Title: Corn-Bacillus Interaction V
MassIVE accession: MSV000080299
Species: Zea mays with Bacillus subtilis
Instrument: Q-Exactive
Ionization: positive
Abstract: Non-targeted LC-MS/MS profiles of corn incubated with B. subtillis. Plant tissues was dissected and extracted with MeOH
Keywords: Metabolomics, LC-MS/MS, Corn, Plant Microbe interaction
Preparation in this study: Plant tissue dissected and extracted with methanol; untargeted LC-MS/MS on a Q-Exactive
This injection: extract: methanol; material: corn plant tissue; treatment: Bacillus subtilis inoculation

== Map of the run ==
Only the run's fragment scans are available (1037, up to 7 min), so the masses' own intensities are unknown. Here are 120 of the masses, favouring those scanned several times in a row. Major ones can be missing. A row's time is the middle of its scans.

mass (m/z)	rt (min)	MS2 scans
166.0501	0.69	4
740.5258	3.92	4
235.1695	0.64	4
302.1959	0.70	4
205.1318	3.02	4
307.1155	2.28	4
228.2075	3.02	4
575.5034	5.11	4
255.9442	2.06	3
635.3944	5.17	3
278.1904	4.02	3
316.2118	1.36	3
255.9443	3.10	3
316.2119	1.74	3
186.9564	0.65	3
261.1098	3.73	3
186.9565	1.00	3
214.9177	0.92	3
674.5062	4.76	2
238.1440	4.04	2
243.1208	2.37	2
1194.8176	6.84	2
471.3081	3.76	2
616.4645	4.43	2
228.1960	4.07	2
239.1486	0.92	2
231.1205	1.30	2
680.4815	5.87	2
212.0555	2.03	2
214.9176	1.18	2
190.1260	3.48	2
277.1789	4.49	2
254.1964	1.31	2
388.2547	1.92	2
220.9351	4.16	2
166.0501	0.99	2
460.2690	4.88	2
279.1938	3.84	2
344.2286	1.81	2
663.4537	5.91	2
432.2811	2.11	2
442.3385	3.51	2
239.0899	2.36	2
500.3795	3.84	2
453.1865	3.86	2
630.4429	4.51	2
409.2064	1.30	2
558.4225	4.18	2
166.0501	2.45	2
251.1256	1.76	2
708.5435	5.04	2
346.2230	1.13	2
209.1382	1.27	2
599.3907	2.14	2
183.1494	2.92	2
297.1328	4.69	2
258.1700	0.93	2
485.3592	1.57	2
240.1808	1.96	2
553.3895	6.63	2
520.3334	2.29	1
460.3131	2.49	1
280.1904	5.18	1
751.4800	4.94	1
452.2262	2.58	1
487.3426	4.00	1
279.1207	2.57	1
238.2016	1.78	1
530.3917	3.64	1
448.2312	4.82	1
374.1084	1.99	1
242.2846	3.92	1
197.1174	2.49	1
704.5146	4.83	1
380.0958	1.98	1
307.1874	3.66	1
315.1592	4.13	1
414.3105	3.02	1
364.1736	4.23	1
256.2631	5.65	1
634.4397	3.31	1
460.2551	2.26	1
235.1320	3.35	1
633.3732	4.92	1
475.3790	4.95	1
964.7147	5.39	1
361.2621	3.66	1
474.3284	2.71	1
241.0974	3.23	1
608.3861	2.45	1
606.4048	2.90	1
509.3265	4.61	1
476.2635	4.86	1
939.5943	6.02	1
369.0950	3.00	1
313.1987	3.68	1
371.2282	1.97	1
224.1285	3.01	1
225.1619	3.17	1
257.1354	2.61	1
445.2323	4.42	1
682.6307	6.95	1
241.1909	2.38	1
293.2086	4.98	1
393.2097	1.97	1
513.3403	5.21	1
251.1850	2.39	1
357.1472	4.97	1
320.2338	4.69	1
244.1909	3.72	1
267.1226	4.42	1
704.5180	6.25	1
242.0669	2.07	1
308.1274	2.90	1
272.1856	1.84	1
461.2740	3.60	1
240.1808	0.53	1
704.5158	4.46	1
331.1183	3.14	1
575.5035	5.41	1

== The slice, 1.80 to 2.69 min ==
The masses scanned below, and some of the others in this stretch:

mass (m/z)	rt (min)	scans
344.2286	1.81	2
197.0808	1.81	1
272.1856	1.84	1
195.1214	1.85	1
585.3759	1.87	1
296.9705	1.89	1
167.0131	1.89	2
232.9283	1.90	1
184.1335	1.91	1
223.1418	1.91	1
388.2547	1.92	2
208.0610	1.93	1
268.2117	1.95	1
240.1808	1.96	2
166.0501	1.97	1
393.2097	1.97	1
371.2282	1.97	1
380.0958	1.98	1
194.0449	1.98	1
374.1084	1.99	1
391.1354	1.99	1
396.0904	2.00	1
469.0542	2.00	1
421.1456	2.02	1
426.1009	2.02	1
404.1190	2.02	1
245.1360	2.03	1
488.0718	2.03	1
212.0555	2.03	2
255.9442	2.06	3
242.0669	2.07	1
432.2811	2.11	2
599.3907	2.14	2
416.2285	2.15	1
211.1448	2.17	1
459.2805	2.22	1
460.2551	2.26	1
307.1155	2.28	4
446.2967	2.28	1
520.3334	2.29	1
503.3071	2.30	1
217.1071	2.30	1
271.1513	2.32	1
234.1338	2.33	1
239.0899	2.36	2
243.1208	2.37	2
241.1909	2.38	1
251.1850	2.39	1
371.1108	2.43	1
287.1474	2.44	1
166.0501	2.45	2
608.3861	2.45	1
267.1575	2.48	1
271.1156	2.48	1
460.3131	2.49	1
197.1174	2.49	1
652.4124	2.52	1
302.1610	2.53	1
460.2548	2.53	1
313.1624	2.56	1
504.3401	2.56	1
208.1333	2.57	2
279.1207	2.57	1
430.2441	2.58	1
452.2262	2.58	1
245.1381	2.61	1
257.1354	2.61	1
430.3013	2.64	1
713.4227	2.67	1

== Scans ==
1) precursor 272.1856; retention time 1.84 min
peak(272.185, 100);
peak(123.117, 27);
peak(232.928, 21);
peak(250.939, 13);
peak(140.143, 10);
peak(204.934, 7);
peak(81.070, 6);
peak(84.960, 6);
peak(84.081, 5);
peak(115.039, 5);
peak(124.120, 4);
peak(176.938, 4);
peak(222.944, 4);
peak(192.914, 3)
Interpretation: Ion C14H26NO4+, likely [M+H]+ of C14H25NO4; structure open.

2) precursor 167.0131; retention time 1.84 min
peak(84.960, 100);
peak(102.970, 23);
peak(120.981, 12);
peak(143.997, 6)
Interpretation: Likely inorganic or metal-containing ion.

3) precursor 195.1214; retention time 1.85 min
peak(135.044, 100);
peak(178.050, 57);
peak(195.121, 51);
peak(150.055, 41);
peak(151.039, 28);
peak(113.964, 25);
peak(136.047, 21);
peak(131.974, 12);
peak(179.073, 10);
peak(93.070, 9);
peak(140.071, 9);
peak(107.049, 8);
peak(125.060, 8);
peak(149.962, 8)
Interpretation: The ion is C11H16NO2+. What was isolated is the M+1 isotope of that ion.

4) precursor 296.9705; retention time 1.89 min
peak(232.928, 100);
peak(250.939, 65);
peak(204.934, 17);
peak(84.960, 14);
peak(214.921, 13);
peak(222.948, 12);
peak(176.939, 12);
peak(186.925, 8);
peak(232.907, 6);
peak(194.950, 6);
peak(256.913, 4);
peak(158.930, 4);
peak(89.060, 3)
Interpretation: Likely inorganic or metal-containing ion.

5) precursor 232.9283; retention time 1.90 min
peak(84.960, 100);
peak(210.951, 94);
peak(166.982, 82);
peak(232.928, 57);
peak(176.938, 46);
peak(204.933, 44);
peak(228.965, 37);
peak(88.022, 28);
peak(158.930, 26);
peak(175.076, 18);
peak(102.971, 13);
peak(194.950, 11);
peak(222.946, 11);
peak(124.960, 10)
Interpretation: Likely inorganic or metal-containing ion.

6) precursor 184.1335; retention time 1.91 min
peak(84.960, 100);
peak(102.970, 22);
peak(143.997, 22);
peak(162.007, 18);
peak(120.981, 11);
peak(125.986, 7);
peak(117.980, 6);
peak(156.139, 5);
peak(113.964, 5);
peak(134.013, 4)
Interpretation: The ion is C10H18NO2+. Another ion of the same compound would help confirm this. Some main peaks are unassigned, so the spectrum may be mixed.

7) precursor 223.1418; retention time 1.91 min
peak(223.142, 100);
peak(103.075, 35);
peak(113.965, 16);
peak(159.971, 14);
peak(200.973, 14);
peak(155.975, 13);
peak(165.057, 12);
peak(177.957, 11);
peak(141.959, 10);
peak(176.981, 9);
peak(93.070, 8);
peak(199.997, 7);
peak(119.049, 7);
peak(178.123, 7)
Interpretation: The ion is C10H20N2NaO2+. Another ion of the same compound would help confirm this.

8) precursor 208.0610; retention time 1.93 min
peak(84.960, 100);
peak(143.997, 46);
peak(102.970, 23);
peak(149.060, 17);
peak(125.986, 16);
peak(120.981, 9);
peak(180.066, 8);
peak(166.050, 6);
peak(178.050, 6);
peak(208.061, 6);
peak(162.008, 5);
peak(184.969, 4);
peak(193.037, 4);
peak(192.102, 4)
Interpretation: Likely calcium adduct ion: CaC4H14N3O4+.

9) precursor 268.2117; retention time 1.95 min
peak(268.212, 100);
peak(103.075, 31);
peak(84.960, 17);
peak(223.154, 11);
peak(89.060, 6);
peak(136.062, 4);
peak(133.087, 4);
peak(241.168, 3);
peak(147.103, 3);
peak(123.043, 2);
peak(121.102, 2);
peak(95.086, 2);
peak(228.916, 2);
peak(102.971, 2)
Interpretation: Ion C12H30NO5+, likely [M+NH4]+ of C12H26O5; structure open. This scan alone may not settle the call.
Peak formulas, by exact mass: 268.212 C12H30NO5+ precursor | 223.154 C10H23O5+ (C2H7N lost) | 121.102 C9H13+ | 103.075 C5H11O2+ | 95.086 C7H11+ | 89.060 C4H9O2+
Chance of each structure for C12H26O5 [M+NH4]+: 1-[2-[2-[2-(2-methoxyethoxy)ethoxy]ethoxy]ethoxy]propane, CCCOCCOCCOCCOCCOC 0.11 | other 0.89

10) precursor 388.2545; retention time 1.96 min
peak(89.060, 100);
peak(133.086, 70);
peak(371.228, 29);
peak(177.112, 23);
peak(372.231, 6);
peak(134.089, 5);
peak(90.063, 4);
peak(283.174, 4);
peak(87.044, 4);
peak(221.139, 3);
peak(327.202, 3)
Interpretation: [M+NH4]+ of C16H34O9: Octaethylene glycol, OCCOCCOCCOCCOCCOCCOCCOCCO. Class: Organooxygen compounds.
Peak formulas, by exact mass: 371.228 C16H35O9+ (NH3 lost) | 283.174 C12H27O7+ (*OCCOCCOCCOCCOCCOCCO) | 177.112 C8H17O4+ (*CCOCCOCCOCCO) | 133.086 C6H13O3+ (*CCOCCOCCO) | 89.060 C4H9O2+ (*CCOCCO)
Chance of each structure for C16H34O9 [M+NH4]+: Octaethylene glycol, OCCOCCOCCOCCOCCOCCOCCOCCO 0.90 | other 0.10

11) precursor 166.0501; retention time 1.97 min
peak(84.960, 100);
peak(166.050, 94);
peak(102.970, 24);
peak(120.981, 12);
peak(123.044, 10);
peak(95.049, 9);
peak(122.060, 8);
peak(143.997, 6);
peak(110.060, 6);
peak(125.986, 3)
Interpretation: The ion is C8H8NO3+. May be an in-source fragment. Some main peaks are unassigned, so the spectrum may be mixed.

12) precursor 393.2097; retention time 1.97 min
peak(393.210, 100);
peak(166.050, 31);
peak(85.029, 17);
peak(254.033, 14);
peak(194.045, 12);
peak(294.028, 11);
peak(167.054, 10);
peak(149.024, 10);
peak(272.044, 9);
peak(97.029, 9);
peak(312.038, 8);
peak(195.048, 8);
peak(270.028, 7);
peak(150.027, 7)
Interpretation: Elutes with scan 10, and together they fit one molecule, C16H34O9, as [M+NH4]+ there and [M+Na]+ here. The ion is then C16H34NaO9+.

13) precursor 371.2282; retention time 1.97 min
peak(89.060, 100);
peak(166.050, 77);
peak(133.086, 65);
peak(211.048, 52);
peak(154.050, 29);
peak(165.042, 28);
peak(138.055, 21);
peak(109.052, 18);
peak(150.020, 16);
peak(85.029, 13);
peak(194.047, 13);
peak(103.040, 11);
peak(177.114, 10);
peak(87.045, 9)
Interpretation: Appears at about the same time as scan 10, and the two masses fit one molecule, C16H34O9, as [M+NH4]+ there and [M+H]+ here. Tentatively Octaethylene glycol, OCCOCCOCCOCCOCCOCCOCCOCCO (C16H34O9, [M+H]+). Some main peaks are unassigned, so the spectrum may be mixed.

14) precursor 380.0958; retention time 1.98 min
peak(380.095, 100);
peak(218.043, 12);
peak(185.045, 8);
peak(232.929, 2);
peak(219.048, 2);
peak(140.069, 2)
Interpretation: [M+Na]+ of C15H19NO9; a weak lead is HMBOA + O-Hex, COc1ccc2c(c1)OC(OC1OC(CO)C(O)C(O)C1O)C(=O)N2 or something close to it.
Peak formulas, by exact mass: 380.095 C15H19NNaO9+ precursor | 218.043 C9H9NNaO4+ | 185.045 C8H9O5+ | 140.069 C5H11NNaO2+

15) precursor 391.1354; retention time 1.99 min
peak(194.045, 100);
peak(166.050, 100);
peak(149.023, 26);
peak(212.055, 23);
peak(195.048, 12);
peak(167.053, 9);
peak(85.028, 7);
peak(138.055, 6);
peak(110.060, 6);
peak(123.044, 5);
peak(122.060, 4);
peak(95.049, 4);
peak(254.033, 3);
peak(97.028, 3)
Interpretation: [M+NH4]+ of C15H19NO10: DIMBOA + O-Hex, COc1ccc2c(c1)OC(OC1OC(CO)C(O)C(O)C1O)C(=O)N2O, or an isomer much like it. Class: Organooxygen compounds.
Peak formulas, by exact mass: 212.055 C9H10NO5+ | 194.045 C9H8NO4+ | 166.050 C8H8NO3+ | 149.023 C8H5O3+ | 138.055 C7H8NO2+ | 123.044 C7H7O2+ | 110.060 C6H8NO+ | 85.028 C4H5O2+

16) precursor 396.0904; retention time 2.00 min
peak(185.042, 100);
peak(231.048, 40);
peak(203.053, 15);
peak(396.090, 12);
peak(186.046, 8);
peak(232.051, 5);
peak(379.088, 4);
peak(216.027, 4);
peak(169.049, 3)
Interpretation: Appears at about the same time as scan 15, and together they fit one molecule, C15H19NO10, as [M+NH4]+ there and [M+Na]+ here. Likely DIMBOA + O-Hex, COc1ccc2c(c1)OC(OC1OC(CO)C(O)C(O)C1O)C(=O)N2O or a close isomer (C15H19NO10, [M+Na]+).
Peak formulas, by exact mass: 396.090 C15H19NNaO10+ precursor | 231.048 C7H12NaO7+ | 203.053 C6H12NaO6+ | 185.042 C6H10NaO5+

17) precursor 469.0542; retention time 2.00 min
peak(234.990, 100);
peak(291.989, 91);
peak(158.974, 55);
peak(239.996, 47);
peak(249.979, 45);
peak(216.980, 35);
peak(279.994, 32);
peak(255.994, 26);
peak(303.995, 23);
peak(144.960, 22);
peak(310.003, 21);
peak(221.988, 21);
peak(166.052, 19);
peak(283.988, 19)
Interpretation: Likely metal adduct ion.

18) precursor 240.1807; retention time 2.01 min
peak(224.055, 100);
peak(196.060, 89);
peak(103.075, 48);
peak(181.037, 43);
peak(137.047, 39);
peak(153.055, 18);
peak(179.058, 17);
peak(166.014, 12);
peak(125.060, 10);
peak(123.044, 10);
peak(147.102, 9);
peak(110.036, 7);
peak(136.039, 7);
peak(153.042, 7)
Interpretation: The ion is C10H26NO5+. Some main peaks are unassigned, so the spectrum may be mixed.

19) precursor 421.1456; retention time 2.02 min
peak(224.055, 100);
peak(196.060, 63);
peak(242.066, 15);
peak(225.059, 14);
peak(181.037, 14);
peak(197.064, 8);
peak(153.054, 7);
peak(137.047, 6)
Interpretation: Likely COc1ccc2c(c1OC)OC(OC1OC(CO)C(O)C(O)C1O)C(=O)N2O or a close isomer (C16H21NO11, [M+NH4]+). Class: Organooxygen compounds.
Peak formulas, by exact mass: 242.066 C10H12NO6+ | 224.055 C10H10NO5+ | 196.060 C9H10NO4+ | 181.037 C8H7NO4+• | 153.054 C8H9O3+

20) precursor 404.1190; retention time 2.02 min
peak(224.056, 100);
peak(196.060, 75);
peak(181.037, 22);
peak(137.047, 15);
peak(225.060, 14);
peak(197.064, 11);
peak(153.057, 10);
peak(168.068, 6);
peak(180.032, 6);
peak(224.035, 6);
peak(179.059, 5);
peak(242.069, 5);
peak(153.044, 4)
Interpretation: Elutes with scan 19, and together they fit one molecule, C16H21NO11, as [M+NH4]+ there and [M+H]+ here. [M+H]+ of C16H21NO11; a weak lead is COc1ccc2c(c1OC)OC(OC1OC(CO)C(O)C(O)C1O)C(=O)N2O or something close to it. Class: Organooxygen compounds.
Peak formulas, by exact mass: 224.056 C10H10NO5+ | 196.060 C9H10NO4+ | 181.037 C8H7NO4+• | 153.057 C11H7N+• | 137.047 C7H7NO2+•

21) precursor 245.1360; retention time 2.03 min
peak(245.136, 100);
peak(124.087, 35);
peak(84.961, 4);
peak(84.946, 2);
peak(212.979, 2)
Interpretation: Tentative composition C10H22NaO5+. This scan alone may not settle the call.

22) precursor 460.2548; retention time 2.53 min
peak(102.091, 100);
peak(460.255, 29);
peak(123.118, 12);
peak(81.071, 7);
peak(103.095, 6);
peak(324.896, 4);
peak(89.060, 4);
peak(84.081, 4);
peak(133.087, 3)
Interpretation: Ion C22H38NO9+, likely [M+H]+ of C22H37NO9; structure open. This scan alone may not settle the call.
Peak formulas, by exact mass: 460.255 C22H38NO9+ precursor | 102.091 C5H12NO+ | 81.071 C6H9+
Chance of each structure for C22H37NO9 [M+H]+: COC(=O)CCC(=O)OCCOC(=O)CCC(=O)OCCN1C(C)(C)CC(O)CC1(C)C (in silico) 0.13 | other 0.87

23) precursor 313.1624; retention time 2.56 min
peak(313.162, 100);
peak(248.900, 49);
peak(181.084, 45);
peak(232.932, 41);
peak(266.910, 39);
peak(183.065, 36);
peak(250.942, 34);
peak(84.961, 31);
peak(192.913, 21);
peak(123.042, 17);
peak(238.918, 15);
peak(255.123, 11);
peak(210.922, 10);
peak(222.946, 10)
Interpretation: Tentative composition C14H26NaO6+. This scan alone may not settle the call. Some main peaks are unassigned, so the spectrum may be mixed.

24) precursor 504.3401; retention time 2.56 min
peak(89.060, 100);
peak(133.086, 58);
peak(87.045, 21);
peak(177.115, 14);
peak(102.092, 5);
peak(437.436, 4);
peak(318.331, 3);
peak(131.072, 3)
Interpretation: Tentatively CCOCCOCCOCCOCCOCCOCCOCCOCCOCCOCCO (C22H46O11, [M+NH4]+). Class: Organooxygen compounds.
Peak formulas, by exact mass: 177.115 C11H15NO+• | 133.086 C6H13O3+ | 89.060 C4H9O2+ | 87.045 C4H7O2+
Chance of each structure for C22H46O11 [M+NH4]+: CCOCCOCCOCCOCCOCCOCCOCCOCCOCCOCCO 0.63 | OCCOCCOCCOCCOCCCCOCCOCCOCCOCCOCCO 0.03 | other 0.34

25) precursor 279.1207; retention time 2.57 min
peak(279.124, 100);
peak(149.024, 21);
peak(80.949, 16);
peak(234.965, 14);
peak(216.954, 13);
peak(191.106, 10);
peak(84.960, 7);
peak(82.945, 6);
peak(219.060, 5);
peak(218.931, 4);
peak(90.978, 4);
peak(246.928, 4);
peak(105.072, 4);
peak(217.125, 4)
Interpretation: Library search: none. Formula: undetermined.

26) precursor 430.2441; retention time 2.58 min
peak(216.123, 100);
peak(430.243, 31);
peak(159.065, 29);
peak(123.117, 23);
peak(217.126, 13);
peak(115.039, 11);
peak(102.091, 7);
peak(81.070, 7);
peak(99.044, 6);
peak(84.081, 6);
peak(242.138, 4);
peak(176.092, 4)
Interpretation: Likely COC(=O)CCC(=O)OCCN1C(C)(C)CC(OC(=O)CCC(=O)OC)CC1(C)C (C21H35NO8, [M+H]+). Class: Carboxylic acids and derivatives.
Peak formulas, by exact mass: 430.243 C21H36NO8+ precursor | 242.138 C12H20NO4+ | 216.123 C10H18NO4+ | 159.065 C7H11O4+ (*CCOC(=O)CCC(=O)OC) | 123.117 C9H15+ | 115.039 C5H7O3+ (*C(=O)CCC(=O)OC) | 102.091 C5H12NO+ | 99.044 C5H7O2+ | 84.081 C5H10N+ tetrahydropyridinium (piperidine type) | 81.070 C6H9+
Chance of each structure for C21H35NO8 [M+H]+: COC(=O)CCC(=O)OCCN1C(C)(C)CC(OC(=O)CCC(=O)OC)CC1(C)C 0.78 | other 0.22

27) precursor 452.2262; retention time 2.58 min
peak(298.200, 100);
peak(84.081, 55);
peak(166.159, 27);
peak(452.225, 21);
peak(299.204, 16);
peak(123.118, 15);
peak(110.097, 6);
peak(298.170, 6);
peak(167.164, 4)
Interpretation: Comes out with scan 26, and together they fit one molecule, C21H35NO8, as [M+H]+ there and [M+Na]+ here. Tentatively COC(=O)CCC(=O)OCCN1C(C)(C)CC(OC(=O)CCC(=O)OC)CC1(C)C (C21H35NO8, [M+Na]+).
Peak formulas, by exact mass: 452.225 C21H35NNaO8+ precursor | 298.200 C16H28NO4+ | 166.159 C11H20N+ | 84.081 C5H10N+
Chance of each structure for C21H35NO8 [M+Na]+: COC(=O)CCC(=O)OCCN1C(C)(C)CC(OC(=O)CCC(=O)OC)CC1(C)C 0.52 | other 0.48

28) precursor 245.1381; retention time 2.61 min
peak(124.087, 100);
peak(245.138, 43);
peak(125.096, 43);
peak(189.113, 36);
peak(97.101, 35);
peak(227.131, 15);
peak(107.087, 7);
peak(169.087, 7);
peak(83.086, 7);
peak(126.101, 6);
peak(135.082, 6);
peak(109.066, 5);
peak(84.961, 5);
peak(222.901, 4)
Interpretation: The ion is C12H21O5+. This scan alone may not settle the call.

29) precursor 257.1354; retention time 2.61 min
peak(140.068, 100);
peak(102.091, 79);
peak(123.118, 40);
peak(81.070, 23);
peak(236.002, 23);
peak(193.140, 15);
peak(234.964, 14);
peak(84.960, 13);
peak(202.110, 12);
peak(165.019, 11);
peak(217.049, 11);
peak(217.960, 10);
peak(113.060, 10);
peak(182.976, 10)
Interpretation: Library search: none. Formula: undetermined. By mass alone: 102.091 C5H12NO+, 81.070 C6H9+.

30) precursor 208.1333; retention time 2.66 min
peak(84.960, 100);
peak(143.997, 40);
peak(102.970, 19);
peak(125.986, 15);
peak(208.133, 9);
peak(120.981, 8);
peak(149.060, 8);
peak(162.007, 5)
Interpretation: Tentative composition C12H18NO2+. Some main peaks are unassigned, so the spectrum may be mixed.

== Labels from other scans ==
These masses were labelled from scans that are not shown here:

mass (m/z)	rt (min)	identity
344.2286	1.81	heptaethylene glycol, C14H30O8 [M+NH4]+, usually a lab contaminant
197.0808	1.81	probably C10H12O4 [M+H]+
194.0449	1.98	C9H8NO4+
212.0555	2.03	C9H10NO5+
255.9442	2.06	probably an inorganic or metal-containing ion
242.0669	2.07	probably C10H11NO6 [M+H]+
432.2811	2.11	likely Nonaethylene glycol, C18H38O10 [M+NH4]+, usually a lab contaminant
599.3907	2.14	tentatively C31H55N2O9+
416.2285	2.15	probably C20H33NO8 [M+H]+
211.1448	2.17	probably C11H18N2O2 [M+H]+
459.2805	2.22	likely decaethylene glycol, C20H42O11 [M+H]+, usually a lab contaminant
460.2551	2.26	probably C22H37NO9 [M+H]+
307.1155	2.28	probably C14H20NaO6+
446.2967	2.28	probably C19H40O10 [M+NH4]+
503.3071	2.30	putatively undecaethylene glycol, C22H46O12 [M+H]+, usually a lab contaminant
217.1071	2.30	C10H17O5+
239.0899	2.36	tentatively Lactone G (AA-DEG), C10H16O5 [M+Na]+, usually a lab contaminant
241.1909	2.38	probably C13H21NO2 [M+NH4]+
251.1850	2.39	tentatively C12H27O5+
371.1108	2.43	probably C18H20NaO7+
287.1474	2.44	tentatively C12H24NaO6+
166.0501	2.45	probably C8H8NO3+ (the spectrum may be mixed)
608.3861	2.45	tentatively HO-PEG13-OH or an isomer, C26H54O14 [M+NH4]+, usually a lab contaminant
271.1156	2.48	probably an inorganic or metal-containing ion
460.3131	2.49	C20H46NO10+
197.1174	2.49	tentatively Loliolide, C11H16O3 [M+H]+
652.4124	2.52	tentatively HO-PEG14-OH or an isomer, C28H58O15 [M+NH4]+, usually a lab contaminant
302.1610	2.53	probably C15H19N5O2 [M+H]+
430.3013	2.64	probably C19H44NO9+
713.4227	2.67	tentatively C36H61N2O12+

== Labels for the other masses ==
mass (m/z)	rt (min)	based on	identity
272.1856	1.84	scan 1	probably C14H25NO4 [M+H]+
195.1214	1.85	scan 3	perhaps an isotope peak of C11H16NO2+
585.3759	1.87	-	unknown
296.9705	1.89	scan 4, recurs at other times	probably an inorganic or metal-containing ion (perhaps background, or a peak's tail)
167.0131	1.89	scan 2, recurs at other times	probably an inorganic or metal-containing ion (perhaps background, or a peak's tail)
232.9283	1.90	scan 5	probably an inorganic or metal-containing ion
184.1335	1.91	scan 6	probably C10H18NO2+ (the spectrum may be mixed)
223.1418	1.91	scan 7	probably C10H20N2NaO2+
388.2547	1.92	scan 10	Octaethylene glycol, C16H34O9 [M+NH4]+, usually a lab contaminant
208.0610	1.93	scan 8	probably a calcium adduct ion
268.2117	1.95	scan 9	probably C12H26O5 [M+NH4]+
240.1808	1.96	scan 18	probably C10H26NO5+ (the spectrum may be mixed)
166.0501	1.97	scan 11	probably C8H8NO3+ (the spectrum may be mixed)
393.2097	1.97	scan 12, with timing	probably [M+Na]+ of the molecule that gives 388.2547 (Octaethylene glycol), usually a lab contaminant
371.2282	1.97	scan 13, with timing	probably [M+H]+ of the molecule that gives 388.2547 (Octaethylene glycol), usually a lab contaminant
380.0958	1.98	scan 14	tentatively HMBOA + O-Hex or an isomer, C15H19NO9 [M+Na]+
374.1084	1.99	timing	probably [M+H]+ of the molecule that gives 391.1354 (DIMBOA + O-Hex or an isomer)
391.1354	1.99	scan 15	DIMBOA + O-Hex or an isomer, C15H19NO10 [M+NH4]+
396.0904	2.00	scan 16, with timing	probably [M+Na]+ of the molecule that gives 391.1354 (DIMBOA + O-Hex or an isomer)
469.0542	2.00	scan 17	probably a metal adduct ion
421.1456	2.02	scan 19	likely COc1ccc2c(c1OC)OC(OC1OC(CO)C(O)C(O)C1O)C(=O)N2O or an isomer, C16H21NO11 [M+NH4]+
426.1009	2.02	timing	probably [M+Na]+ of the molecule that gives 421.1456 (C16H21NO11)
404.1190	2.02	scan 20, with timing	probably [M+H]+ of the molecule that gives 421.1456 (C16H21NO11)
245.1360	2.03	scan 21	tentatively C10H22NaO5+
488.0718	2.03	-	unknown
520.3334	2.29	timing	probably [M+NH4]+ of the molecule that gives 503.3071 (putatively undecaethylene glycol), usually a lab contaminant
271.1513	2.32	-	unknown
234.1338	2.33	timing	probably [M+NH4]+ of the molecule that gives 239.0899 (tentatively Lactone G (AA-DEG)), usually a lab contaminant
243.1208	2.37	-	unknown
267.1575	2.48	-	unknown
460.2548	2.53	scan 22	probably C22H37NO9 [M+H]+
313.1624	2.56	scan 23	tentatively C14H26NaO6+ (the spectrum may be mixed)
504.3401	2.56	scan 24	tentatively CCOCCOCCOCCOCCOCCOCCOCCOCCOCCOCCO, C22H46O11 [M+NH4]+, usually a lab contaminant
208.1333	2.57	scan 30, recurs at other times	tentatively C12H18NO2+ (the spectrum may be mixed) (perhaps background, or a peak's tail)
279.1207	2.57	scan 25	unknown
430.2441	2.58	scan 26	likely COC(=O)CCC(=O)OCCN1C(C)(C)CC(OC(=O)CCC(=O)OC)CC1(C)C, C21H35NO8 [M+H]+, usually a lab contaminant
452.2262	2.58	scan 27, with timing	probably [M+Na]+ of the molecule that gives 430.2441 (C21H35NO8), usually a lab contaminant
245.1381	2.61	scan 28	probably C12H21O5+
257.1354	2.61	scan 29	unknown

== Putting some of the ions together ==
- At 1.92 min, 3 masses probably come from one molecule, Octaethylene glycol (C16H34O9), usually a lab contaminant: 388.2547 [M+NH4]+, 371.2282 [M+H]+ and 393.2097 [M+Na]+.
- At 1.99 min, 3 masses probably come from one molecule, DIMBOA + O-Hex or an isomer (C15H19NO10): 391.1354 [M+NH4]+, 374.1084 [M+H]+ and 396.0904 [M+Na]+.
- At 2.02 min, 3 masses probably come from one molecule, likely COc1ccc2c(c1OC)OC(OC1OC(CO)C(O)C(O)C1O)C(=O)N2O or an isomer (C16H21NO11): 421.1456 [M+NH4]+, 404.1190 [M+H]+ and 426.1009 [M+Na]+.
- At 2.30 min, 2 masses probably come from one molecule, putatively undecaethylene glycol (C22H46O12), usually a lab contaminant: 503.3071 [M+H]+ and 520.3334 [M+NH4]+.
- At 2.36 min, 2 masses probably come from one molecule, tentatively Lactone G (AA-DEG) (C10H16O5), usually a lab contaminant: 239.0899 [M+Na]+ and 234.1338 [M+NH4]+.
- At 2.58 min, 2 masses probably come from one molecule, likely COC(=O)CCC(=O)OCCN1C(C)(C)CC(OC(=O)CCC(=O)OC)CC1(C)C (C21H35NO8), usually a lab contaminant: 430.2441 [M+H]+ and 452.2262 [M+Na]+.